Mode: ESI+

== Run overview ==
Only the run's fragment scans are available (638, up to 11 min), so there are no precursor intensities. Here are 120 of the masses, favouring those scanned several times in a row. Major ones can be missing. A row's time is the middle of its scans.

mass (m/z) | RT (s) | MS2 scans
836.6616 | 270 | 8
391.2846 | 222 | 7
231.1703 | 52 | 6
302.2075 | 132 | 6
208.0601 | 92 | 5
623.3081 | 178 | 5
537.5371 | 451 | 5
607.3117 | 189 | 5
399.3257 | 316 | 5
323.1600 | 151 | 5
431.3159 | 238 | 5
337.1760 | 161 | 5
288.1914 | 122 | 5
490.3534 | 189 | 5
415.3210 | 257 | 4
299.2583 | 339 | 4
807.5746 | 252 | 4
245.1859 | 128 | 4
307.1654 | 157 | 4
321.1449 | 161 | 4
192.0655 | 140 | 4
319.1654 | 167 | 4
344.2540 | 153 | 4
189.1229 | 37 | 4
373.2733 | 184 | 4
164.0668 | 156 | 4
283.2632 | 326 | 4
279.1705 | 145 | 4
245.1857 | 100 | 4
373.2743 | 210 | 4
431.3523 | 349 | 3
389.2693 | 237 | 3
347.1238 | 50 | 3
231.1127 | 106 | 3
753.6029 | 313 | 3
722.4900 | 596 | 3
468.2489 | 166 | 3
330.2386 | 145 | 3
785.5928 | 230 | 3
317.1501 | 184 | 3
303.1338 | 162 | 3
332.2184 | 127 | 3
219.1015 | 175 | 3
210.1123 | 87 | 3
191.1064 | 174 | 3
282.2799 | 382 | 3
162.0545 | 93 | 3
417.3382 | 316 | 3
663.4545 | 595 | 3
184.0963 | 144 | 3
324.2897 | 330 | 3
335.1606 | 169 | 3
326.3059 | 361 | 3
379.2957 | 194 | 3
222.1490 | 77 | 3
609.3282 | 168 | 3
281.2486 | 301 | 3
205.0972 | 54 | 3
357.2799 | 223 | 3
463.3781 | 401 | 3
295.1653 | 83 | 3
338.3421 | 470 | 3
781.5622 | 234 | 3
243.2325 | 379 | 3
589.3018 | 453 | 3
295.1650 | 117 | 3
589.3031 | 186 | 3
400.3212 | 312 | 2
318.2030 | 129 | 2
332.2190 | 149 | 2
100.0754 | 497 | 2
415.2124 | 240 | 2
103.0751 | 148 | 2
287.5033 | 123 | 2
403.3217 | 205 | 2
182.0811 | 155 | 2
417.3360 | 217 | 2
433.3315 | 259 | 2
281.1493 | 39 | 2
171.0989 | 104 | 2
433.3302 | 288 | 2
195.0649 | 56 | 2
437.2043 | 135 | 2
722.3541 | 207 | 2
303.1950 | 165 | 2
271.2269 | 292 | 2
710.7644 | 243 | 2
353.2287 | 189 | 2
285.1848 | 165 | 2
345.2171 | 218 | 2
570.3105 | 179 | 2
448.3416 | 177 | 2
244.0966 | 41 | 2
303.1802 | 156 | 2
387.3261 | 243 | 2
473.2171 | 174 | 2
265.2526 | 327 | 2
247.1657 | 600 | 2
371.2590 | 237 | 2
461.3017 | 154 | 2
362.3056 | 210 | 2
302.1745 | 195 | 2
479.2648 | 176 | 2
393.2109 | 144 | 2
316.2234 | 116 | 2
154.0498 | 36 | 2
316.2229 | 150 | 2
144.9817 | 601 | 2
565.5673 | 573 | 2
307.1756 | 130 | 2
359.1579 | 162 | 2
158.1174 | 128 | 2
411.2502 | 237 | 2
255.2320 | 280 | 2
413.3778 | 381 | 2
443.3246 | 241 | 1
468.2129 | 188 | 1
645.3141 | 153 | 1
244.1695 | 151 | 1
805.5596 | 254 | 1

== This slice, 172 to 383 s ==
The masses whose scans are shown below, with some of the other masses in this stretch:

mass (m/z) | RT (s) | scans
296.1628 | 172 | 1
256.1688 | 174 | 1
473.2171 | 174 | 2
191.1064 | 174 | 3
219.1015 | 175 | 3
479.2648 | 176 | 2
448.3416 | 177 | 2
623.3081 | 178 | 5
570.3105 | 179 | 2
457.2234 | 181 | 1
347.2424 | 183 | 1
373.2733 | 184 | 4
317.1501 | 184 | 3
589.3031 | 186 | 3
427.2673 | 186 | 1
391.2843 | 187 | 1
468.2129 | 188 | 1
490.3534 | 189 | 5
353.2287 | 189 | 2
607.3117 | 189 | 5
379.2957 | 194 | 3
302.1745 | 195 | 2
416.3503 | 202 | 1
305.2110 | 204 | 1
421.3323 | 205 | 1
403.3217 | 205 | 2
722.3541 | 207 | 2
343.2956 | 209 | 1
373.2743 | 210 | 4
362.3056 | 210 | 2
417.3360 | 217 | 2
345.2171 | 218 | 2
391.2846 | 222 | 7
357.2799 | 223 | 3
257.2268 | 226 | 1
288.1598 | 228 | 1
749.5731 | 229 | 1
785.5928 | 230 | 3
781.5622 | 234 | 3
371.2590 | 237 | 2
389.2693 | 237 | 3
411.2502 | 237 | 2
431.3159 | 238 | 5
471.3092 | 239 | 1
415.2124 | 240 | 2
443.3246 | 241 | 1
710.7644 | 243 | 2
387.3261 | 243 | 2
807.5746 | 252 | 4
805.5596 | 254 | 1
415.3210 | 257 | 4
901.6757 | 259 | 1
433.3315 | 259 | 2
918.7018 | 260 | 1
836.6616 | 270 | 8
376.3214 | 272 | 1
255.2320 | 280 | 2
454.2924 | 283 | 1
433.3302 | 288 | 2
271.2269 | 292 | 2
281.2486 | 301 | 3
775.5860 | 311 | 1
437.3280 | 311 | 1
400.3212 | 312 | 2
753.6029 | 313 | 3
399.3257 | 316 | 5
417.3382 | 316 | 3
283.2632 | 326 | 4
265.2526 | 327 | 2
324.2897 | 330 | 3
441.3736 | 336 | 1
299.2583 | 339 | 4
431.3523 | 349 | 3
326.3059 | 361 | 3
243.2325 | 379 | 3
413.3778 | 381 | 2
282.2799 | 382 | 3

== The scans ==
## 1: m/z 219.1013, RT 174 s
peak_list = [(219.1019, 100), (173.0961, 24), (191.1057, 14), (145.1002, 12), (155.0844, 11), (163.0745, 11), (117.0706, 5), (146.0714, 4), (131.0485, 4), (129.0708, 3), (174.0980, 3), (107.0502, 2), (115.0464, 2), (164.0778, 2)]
The ion is C13H15O3+. Class: Phenylpropanoic acids.
Assigned peaks:
  219.1019: C13H15O3+ (precursor)
  191.1057: C12H15O2+ loss of CO
  173.0961: C12H13O+ loss of CH2O2
  163.0745: C10H11O2+ loss of C3H4O
  155.0844: C12H11+ loss of CH2O2 + H2O
  146.0714: C10H10O+•
  145.1002: C11H13+ loss of C2H2O3
  131.0485: C9H7O+ loss of C4H8O2
  117.0706: C9H9+

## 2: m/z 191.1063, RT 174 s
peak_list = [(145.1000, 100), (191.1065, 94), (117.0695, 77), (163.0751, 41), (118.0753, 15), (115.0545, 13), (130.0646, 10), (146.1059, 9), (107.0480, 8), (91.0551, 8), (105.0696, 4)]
The ion is C12H15O2+. Possibly formed in the source.
Assigned peaks:
  191.1065: C12H15O2+ (precursor)
  163.0751: C10H11O2+ loss of C2H4
  145.1000: C11H13+ loss of CH2O2
  117.0695: C9H9+ loss of C3H6O2
  115.0545: C9H7+ loss of C3H8O2
  107.0480: C7H7O+ loss of C5H8O
  105.0696: C8H9+ loss of C4H6O2

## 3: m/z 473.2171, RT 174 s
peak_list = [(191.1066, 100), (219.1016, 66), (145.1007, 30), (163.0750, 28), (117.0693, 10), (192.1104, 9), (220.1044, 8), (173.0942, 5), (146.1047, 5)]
The ion is C26H33O8+. Class: Phenylpropanoic acids.
Assigned peaks:
  219.1016: C13H15O3+
  191.1066: C12H15O2+
  163.0750: C10H11O2+
  145.1007: C11H13+
  117.0693: C9H9+

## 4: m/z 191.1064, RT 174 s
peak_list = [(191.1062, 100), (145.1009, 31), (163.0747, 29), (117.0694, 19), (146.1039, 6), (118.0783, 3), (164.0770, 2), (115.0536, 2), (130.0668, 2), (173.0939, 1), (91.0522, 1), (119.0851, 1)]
The ion is C12H15O2+. Possibly formed in the source.
Assigned peaks:
  191.1062: C12H15O2+ (precursor)
  163.0747: C10H11O2+ loss of C2H4
  145.1009: C11H13+ loss of CH2O2
  119.0851: C9H11+ loss of C3H4O2
  117.0694: C9H9+ loss of C3H6O2
  115.0536: C9H7+ loss of C3H8O2

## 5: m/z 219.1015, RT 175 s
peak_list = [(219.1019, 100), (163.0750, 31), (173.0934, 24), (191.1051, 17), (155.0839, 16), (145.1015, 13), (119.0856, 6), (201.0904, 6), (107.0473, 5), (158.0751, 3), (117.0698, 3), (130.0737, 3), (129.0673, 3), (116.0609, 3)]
The ion is C13H15O3+. Class: Phenylpropanoic acids.
Assigned peaks:
  219.1019: C13H15O3+ (precursor)
  201.0904: C13H13O2+ loss of H2O
  191.1051: C12H15O2+ loss of CO
  163.0750: C10H11O2+ loss of C3H4O
  155.0839: C12H11+ loss of CH2O2 + H2O
  145.1015: C11H13+ loss of C2H2O3
  119.0856: C9H11+
  117.0698: C9H9+

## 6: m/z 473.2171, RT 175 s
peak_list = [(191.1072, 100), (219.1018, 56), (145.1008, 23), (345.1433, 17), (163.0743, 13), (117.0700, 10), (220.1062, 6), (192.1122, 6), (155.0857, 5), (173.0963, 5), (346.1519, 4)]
The ion is C26H33O8+. Class: Phenylpropanoic acids.
Assigned peaks:
  219.1018: C13H15O3+
  191.1072: C12H15O2+
  173.0963: C12H13O+
  163.0743: C10H11O2+
  155.0857: C12H11+
  145.1008: C11H13+
  117.0700: C9H9+

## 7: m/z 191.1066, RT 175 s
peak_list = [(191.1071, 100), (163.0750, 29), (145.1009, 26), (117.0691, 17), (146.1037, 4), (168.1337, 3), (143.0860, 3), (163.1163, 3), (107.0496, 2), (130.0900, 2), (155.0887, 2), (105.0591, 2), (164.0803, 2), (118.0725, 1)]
The ion is C12H15O2+. Possibly formed in the source.
Assigned peaks:
  191.1071: C12H15O2+ (precursor)
  163.0750: C10H11O2+ loss of C2H4
  145.1009: C11H13+ loss of CH2O2
  143.0860: C11H11+ loss of CH4O2
  117.0691: C9H9+ loss of C3H6O2
  107.0496: C7H7O+ loss of C5H8O

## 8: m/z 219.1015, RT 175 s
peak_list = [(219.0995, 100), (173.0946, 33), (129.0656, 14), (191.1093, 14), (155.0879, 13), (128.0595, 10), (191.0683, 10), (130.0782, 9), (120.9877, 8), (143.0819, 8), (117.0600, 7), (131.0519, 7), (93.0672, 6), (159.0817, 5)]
The ion is C13H15O3+.

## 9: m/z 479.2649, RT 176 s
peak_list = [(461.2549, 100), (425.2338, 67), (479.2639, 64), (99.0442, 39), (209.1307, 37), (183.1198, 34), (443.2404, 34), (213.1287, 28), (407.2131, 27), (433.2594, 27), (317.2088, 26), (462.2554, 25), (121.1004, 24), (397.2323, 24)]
Best ion formula, uncertain: C26H39O8+.
Assigned peaks:
  479.2639: C26H39O8+ (precursor)
  461.2549: C26H37O7+ loss of H2O
  443.2404: C26H35O6+ loss of 2 H2O
  433.2594: C25H37O6+ loss of CH2O2
  425.2338: C26H33O5+ loss of 3 H2O
  317.2088: C20H29O3+
  209.1307: C16H17+
  121.1004: C9H13+
  99.0442: C5H7O2+

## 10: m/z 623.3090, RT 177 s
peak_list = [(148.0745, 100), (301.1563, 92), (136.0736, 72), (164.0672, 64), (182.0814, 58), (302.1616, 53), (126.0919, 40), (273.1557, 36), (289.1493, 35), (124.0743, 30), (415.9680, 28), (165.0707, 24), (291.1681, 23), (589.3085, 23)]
Fragments with one fitting formula: 126.0919 C7H12NO+.

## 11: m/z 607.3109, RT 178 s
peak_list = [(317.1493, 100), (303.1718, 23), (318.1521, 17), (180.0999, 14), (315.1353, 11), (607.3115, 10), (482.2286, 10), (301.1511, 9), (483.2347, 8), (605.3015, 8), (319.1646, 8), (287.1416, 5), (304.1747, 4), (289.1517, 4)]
Likely formula C33H42N4O7 ([M+H]+, ion C33H43N4O7+).
Possible structures for C33H42N4O7 [M+H]+ (probability):
  C=CC1=C(C)C(Cc2[nH]c(Cc3[nH]c(C=C4NC(=O)C(C)C4CC)c(C)c3CCC(=O)O)c(CC(O)C(=O)O)c2C)NC1=O: 0.08
  C=CC1=C(C)C(Cc2[nH]c(Cc3[nH]c(C=C4NC(=O)C(C)C4CCO)c(C)c3CCC(=O)O)c(CCC(=O)O)c2C)NC1=O: 0.04
  C=CC1=C(C)C(Cc2[nH]c(Cc3[nH]c(C=C4NC(=O)C(C)C4C(C)O)c(C)c3CCC(=O)O)c(CCC(=O)O)c2C)NC1=O: 0.04
  CC=C1C(=O)NC(Cc2[nH]c(Cc3[nH]c(C=C4NC(=O)C(C)C4CC)c(C)c3CCC(=O)O)c(CCC(=O)O)c2C)C1=CO: 0.03
  none of these: 0.81
Assigned peaks:
  607.3115: C33H43N4O7+ (precursor)
  483.2347: C28H35O7+
  319.1646: C17H23N2O4+
  317.1493: C17H21N2O4+
  287.1416: C21H19O+
  180.0999: C8H12N4O+•

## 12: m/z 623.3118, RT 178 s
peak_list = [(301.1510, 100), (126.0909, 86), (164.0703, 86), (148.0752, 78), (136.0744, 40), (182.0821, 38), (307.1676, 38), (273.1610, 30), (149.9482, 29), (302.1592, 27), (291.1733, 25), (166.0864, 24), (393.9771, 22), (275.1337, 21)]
Tentative formulas, best first: C30H47N4O8S+, score 0.10.

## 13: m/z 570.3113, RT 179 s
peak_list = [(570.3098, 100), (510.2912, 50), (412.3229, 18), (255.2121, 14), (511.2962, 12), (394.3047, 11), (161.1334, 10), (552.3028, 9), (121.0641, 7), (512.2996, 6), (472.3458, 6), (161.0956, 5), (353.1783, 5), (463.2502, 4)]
Likely formula C29H47NO8S ([M+H]+, ion C29H48NO8S+).

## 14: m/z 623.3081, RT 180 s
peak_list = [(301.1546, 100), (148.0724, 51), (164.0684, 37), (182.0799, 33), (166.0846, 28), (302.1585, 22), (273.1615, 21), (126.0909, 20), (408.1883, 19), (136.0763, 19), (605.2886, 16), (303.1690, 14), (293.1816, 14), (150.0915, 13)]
Best ion formula, uncertain: C33H43N4O8+. This spectrum alone may not be enough to confirm it.
Assigned peaks:
  303.1690: C17H23N2O3+
  301.1546: C17H21N2O3+
  293.1816: C11H25N4O5+
  273.1615: C21H21+
  182.0799: C9H12NO3+
  150.0915: C9H12NO+
  136.0763: C8H10NO+
  126.0909: C7H12NO+

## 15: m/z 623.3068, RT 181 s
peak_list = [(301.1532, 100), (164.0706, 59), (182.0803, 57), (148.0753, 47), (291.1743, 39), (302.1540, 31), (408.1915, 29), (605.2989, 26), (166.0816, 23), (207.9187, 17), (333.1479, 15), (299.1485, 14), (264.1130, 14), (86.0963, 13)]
Fragments with one fitting formula: 86.0963 C5H12N+. Tentative formulas, best first: C33H43N4O8+, score 0.11.

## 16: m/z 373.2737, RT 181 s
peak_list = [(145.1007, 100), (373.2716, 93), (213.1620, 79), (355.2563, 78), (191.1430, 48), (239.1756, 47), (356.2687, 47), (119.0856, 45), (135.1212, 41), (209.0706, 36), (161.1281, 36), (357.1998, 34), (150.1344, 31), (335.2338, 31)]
The ion is C24H37O3+.

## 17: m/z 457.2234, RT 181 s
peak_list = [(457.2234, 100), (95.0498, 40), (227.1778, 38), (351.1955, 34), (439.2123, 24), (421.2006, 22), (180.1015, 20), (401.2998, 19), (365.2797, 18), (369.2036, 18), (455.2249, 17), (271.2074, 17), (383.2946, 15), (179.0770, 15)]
Best ion formula, uncertain: C26H33O7+.

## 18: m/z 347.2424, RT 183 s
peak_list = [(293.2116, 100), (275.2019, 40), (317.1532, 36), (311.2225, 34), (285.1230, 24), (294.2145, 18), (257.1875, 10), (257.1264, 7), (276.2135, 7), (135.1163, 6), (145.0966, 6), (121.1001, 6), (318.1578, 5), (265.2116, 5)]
Likely formula C18H34O6 ([M+H]+, ion C18H35O6+). Class: Fatty Acyls.
Possible structures for C18H34O6 [M+H]+ (probability):
  Phloionic acid, O=C(O)CCCCCCCC(O)C(O)CCCCCCCC(=O)O: 0.43
  none of these: 0.57
Assigned peaks:
  311.2225: C18H31O4+ loss of 2 H2O
  293.2116: C18H29O3+ loss of 3 H2O
  257.1875: C18H25O+
  135.1163: C10H15+
  121.1001: C9H13+

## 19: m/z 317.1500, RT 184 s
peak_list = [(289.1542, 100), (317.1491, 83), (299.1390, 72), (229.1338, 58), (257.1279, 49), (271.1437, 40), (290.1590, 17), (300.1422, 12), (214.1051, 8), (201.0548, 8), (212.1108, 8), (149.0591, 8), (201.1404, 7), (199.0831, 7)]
The ion is C17H21N2O4+.
Assigned peaks:
  317.1491: C17H21N2O4+ (precursor)
  299.1390: C17H19N2O3+ loss of H2O
  289.1542: C16H21N2O3+ loss of CO
  271.1437: C16H19N2O2+ loss of CH2O2
  257.1279: C15H17N2O2+ loss of C2H4O2
  229.1338: C14H17N2O+ loss of C3H4O3
  201.0548: C12H9O3+
  149.0591: C9H9O2+

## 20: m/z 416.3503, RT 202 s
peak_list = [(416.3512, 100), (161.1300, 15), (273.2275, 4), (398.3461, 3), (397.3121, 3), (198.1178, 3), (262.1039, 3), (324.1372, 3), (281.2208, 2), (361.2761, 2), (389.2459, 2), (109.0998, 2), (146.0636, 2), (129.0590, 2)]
Best ion formula, uncertain: C27H46NO2+.

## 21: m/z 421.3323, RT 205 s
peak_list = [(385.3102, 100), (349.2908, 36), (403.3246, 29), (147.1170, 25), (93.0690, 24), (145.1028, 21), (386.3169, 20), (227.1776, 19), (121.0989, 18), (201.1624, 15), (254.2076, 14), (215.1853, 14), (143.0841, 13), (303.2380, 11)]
The ion is C26H45O4+. Class: Steroids and steroid derivatives.
Possible structures for C26H44O4 [M+H]+ (probability):
  Obeticholic acid, CCC1C(O)C2C3CCC(C(C)CCC(=O)O)C3(C)CCC2C2(C)CCC(O)CC12: 0.16
  CCOC(=O)CCC(C)C1CCC2C3CCC4CC(O)CCC4(C)C3CC(O)C12C: 0.05
  COC(=O)CCC(C)C1CCC2C3C(C)CC4CC(O)CCC4(C)C3CC(O)C12C: 0.04
  none of these: 0.75
Assigned peaks:
  386.3169: C26H42O2+•
  385.3102: C26H41O2+ loss of 2 H2O
  227.1776: C17H23+
  201.1624: C15H21+
  147.1170: C11H15+
  143.0841: C11H11+
  93.0690: C7H9+

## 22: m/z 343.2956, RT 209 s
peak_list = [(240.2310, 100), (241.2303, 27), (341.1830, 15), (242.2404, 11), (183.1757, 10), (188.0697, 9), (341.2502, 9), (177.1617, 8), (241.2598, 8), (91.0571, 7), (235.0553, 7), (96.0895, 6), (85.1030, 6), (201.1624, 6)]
The ion is C19H39N2O3+. Class: Carboxylic acids and derivatives.
Assigned peaks:
  240.2310: C15H30NO+

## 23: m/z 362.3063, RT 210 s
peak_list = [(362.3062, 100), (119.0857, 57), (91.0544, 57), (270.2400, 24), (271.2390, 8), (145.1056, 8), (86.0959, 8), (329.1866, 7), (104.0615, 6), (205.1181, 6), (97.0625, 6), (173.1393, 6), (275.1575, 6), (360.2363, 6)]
The ion is C23H40NO2+.
Assigned peaks:
  362.3062: C23H40NO2+ (precursor)
  270.2400: C16H32NO2+ loss of C7H8
  119.0857: C9H11+
  104.0615: C8H8+•
  91.0544: C7H7+
  86.0959: C5H12N+

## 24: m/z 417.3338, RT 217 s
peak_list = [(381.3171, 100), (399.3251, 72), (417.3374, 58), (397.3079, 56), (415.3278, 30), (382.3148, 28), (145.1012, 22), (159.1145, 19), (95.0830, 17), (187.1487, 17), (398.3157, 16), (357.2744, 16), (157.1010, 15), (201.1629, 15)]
The ion is C27H45O3+. A better scan would help confirm this.

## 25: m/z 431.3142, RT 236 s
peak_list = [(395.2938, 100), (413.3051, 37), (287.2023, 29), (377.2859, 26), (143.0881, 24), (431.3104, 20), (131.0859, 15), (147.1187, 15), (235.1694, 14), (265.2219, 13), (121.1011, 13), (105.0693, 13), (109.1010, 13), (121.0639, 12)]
The ion is C27H43O4+.
Assigned peaks:
  431.3104: C27H43O4+ (precursor)
  413.3051: C27H41O3+ loss of H2O
  395.2938: C27H39O2+ loss of 2 H2O
  235.1694: C15H23O2+
  131.0859: C10H11+
  121.1011: C9H13+
  121.0639: C8H9O+
  109.1010: C8H13+
  105.0693: C8H9+

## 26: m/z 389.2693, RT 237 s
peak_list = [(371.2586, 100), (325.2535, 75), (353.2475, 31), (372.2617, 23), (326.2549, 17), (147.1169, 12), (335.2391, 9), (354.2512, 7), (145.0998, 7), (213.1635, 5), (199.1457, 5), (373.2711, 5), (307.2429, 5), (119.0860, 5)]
[M+H]+ of C24H36O4; a weak lead is 3,12-Diketocholanic acid, CC(CCC(=O)O)C1CCC2C3CCC4CC(=O)CCC4(C)C3CC(=O)C12C or something close to it. Class: Steroids and steroid derivatives.
Possible structures for C24H36O4 [M+H]+ (probability):
  3,12-Diketocholanic acid, CC(CCC(=O)O)C1CCC2C3CCC4CC(=O)CCC4(C)C3CC(=O)C12C: 0.32
  7,12-Dioxo-5beta-cholan-24-oic acid, CC(CCC(=O)O)C1CCC2C3C(=O)CC4CCCCC4(C)C3CC(=O)C12C: 0.05
  none of these: 0.63
Assigned peaks:
  371.2586: C24H35O3+ loss of H2O
  353.2475: C24H33O2+ loss of 2 H2O
  325.2535: C23H33O+ loss of CH2O2 + H2O
  307.2429: C23H31+
  213.1635: C16H21+
  147.1169: C11H15+
  145.0998: C11H13+
  119.0860: C9H11+

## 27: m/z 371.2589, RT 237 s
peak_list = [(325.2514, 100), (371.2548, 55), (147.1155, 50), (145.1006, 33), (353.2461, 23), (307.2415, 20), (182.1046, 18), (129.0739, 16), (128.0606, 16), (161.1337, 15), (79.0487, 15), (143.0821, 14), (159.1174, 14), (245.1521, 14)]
Appears at about the same time as scan 26, and together they fit one molecule, C24H36O4, as [M+H]+ there and [M+H-H2O]+ here. The ion is then C24H35O3+.
Assigned peaks:
  371.2548: C24H35O3+ (precursor)
  353.2461: C24H33O2+ loss of H2O
  325.2514: C23H33O+ loss of CH2O2
  307.2415: C23H31+ loss of CH2O2 + H2O
  245.1521: C16H21O2+
  159.1174: C12H15+
  147.1155: C11H15+
  145.1006: C11H13+
  128.0606: C10H8+•

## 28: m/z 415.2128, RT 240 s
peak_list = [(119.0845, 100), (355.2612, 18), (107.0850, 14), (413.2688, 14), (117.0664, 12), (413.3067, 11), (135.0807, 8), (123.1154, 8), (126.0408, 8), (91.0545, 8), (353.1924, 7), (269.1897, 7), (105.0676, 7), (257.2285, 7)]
The ion is C24H31O6+.
Assigned peaks:
  269.1897: C19H25O+
  135.0807: C9H11O+
  123.1154: C9H15+
  119.0845: C9H11+
  107.0850: C8H11+
  91.0545: C7H7+

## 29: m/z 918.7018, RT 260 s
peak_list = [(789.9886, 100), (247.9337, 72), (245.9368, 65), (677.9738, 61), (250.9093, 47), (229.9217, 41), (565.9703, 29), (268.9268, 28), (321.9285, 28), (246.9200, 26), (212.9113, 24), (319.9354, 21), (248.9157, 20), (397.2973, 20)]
The ion is C54H96NO10+. This ion alone may not settle the call. Much of the strong signal is not assigned to this ion.

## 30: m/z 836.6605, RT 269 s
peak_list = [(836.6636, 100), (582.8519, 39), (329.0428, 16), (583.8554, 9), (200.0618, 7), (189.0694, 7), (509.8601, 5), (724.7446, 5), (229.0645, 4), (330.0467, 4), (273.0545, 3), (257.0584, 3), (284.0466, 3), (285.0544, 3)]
C20H8I4O5, [M+H]+: Erythrosin b or an isomer (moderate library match). O=C(O)c1ccccc1-c1c2cc(I)c(=O)c(I)c-2oc2c(I)c(O)c(I)cc12 Could also be O=C1OC2(c3ccccc31)c1cc(I)c(O)c(I)c1Oc1c2cc(I)c(O)c1I. Belongs to Neoflavonoids.

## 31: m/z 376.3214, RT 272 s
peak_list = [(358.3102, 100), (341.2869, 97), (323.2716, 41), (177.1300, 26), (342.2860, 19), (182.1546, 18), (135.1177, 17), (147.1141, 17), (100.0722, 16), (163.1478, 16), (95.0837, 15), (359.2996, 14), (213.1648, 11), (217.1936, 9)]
The ion is C24H42NO2+. A better scan would help confirm this.

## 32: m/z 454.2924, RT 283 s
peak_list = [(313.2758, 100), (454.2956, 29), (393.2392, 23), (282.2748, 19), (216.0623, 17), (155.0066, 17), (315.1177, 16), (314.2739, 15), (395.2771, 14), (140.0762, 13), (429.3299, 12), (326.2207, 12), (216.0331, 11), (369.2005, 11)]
The ion is C21H45NO7P+.

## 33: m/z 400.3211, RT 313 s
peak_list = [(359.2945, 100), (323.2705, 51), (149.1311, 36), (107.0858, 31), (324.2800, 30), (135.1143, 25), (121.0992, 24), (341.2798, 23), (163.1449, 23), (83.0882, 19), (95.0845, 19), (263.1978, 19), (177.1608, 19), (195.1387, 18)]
The ion is C26H42NO2+. Class: Steroids and steroid derivatives.
Assigned peaks:
  359.2945: C24H39O2+ loss of C2H3N
  324.2800: C24H36+•
  323.2705: C24H35+ loss of C2H7NO2
  195.1387: C12H19O2+
  149.1311: C11H17+
  107.0858: C8H11+
  95.0845: C7H11+

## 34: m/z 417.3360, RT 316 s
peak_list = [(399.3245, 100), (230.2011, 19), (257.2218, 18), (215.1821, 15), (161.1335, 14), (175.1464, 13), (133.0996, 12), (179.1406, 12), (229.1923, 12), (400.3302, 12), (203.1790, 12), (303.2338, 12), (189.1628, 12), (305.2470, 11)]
The ion is C27H45O3+. Class: Steroids and steroid derivatives.
Assigned peaks:
  399.3245: C27H43O2+ loss of H2O
  305.2470: C20H33O2+
  230.2011: C17H26+•
  203.1790: C15H23+
  189.1628: C14H21+
  175.1464: C13H19+
  133.0996: C10H13+

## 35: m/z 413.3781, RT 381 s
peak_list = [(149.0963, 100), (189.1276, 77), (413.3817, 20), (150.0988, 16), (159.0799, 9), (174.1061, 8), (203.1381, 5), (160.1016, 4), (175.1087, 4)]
Best ion formula, uncertain: C29H49O+. A better scan would help confirm this.
Assigned peaks:
  189.1276: C13H17O+
  159.0799: C11H11O+
  149.0963: C10H13O+

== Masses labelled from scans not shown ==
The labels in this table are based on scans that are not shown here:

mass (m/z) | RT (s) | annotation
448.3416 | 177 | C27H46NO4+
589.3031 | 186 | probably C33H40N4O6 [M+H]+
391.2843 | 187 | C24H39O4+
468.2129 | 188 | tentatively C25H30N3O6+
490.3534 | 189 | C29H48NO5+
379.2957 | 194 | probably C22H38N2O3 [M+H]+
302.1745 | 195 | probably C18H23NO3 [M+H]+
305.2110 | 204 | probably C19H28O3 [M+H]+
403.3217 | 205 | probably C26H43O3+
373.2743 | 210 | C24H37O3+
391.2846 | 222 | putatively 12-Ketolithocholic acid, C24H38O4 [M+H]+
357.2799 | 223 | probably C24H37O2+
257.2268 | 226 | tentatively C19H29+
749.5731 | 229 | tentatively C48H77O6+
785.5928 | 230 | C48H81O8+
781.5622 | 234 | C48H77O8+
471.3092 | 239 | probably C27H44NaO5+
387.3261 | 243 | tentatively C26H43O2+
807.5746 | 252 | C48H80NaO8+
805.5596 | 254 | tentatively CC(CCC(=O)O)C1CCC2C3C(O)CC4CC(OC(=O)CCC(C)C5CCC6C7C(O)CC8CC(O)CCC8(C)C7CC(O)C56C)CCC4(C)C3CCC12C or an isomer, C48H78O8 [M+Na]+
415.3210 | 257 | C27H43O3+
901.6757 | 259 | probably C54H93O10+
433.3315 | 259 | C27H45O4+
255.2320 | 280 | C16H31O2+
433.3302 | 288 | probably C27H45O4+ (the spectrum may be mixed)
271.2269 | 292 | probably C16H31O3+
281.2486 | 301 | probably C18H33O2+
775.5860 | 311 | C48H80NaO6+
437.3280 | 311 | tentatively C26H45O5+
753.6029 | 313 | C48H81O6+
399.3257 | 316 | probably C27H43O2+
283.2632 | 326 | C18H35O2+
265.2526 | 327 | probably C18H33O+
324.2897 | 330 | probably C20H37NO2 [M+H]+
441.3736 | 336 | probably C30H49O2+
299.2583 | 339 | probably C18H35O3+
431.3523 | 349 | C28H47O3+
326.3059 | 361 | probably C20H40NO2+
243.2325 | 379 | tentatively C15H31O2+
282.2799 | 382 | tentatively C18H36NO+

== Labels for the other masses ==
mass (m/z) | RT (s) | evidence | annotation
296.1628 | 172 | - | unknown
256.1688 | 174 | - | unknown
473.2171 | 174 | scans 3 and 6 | C26H33O8+
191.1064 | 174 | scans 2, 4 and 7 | C12H15O2+
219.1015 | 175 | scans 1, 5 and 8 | C13H15O3+
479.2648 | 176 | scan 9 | tentatively C26H39O8+
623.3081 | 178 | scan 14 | tentatively C33H43N4O8+
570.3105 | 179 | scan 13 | probably C29H47NO8S [M+H]+
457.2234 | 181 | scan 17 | tentatively C26H33O7+
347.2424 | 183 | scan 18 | probably C18H34O6 [M+H]+
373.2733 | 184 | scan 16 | probably C24H37O3+
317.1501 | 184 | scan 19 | C17H21N2O4+
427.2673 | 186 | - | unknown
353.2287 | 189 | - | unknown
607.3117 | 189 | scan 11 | probably C33H42N4O7 [M+H]+
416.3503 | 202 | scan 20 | tentatively C27H46NO2+
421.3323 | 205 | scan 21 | C26H45O4+
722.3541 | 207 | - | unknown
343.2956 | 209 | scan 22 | C19H39N2O3+
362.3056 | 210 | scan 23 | C23H40NO2+
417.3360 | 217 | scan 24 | probably C27H45O3+
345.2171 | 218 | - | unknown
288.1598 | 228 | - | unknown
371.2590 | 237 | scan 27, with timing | probably [M+H-H2O]+ of the molecule that gives 389.2693 (tentatively 3,12-Diketocholanic acid or an isomer)
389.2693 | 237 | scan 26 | tentatively 3,12-Diketocholanic acid or an isomer, C24H36O4 [M+H]+
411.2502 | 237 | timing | probably [M+Na]+ of the molecule that gives 389.2693 (tentatively 3,12-Diketocholanic acid or an isomer)
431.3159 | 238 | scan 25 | C27H43O4+
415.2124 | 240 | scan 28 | C24H31O6+
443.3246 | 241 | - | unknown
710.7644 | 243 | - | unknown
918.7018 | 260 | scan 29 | probably C54H96NO10+ (the spectrum may be mixed)
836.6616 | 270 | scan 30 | tentatively Erythrosin b or an isomer, C20H8I4O5 [M+H]+
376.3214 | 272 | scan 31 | probably C24H42NO2+
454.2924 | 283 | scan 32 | probably C21H45NO7P+
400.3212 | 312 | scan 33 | C26H42NO2+
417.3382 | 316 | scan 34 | C27H45O3+
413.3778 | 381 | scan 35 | tentatively C29H49O+

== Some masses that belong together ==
- At 237 s, 3 masses probably come from one molecule, tentatively 3,12-Diketocholanic acid or an isomer (C24H36O4): 389.2693 [M+H]+, 411.2502 [M+Na]+ and 371.2590 [M+H-H2O]+.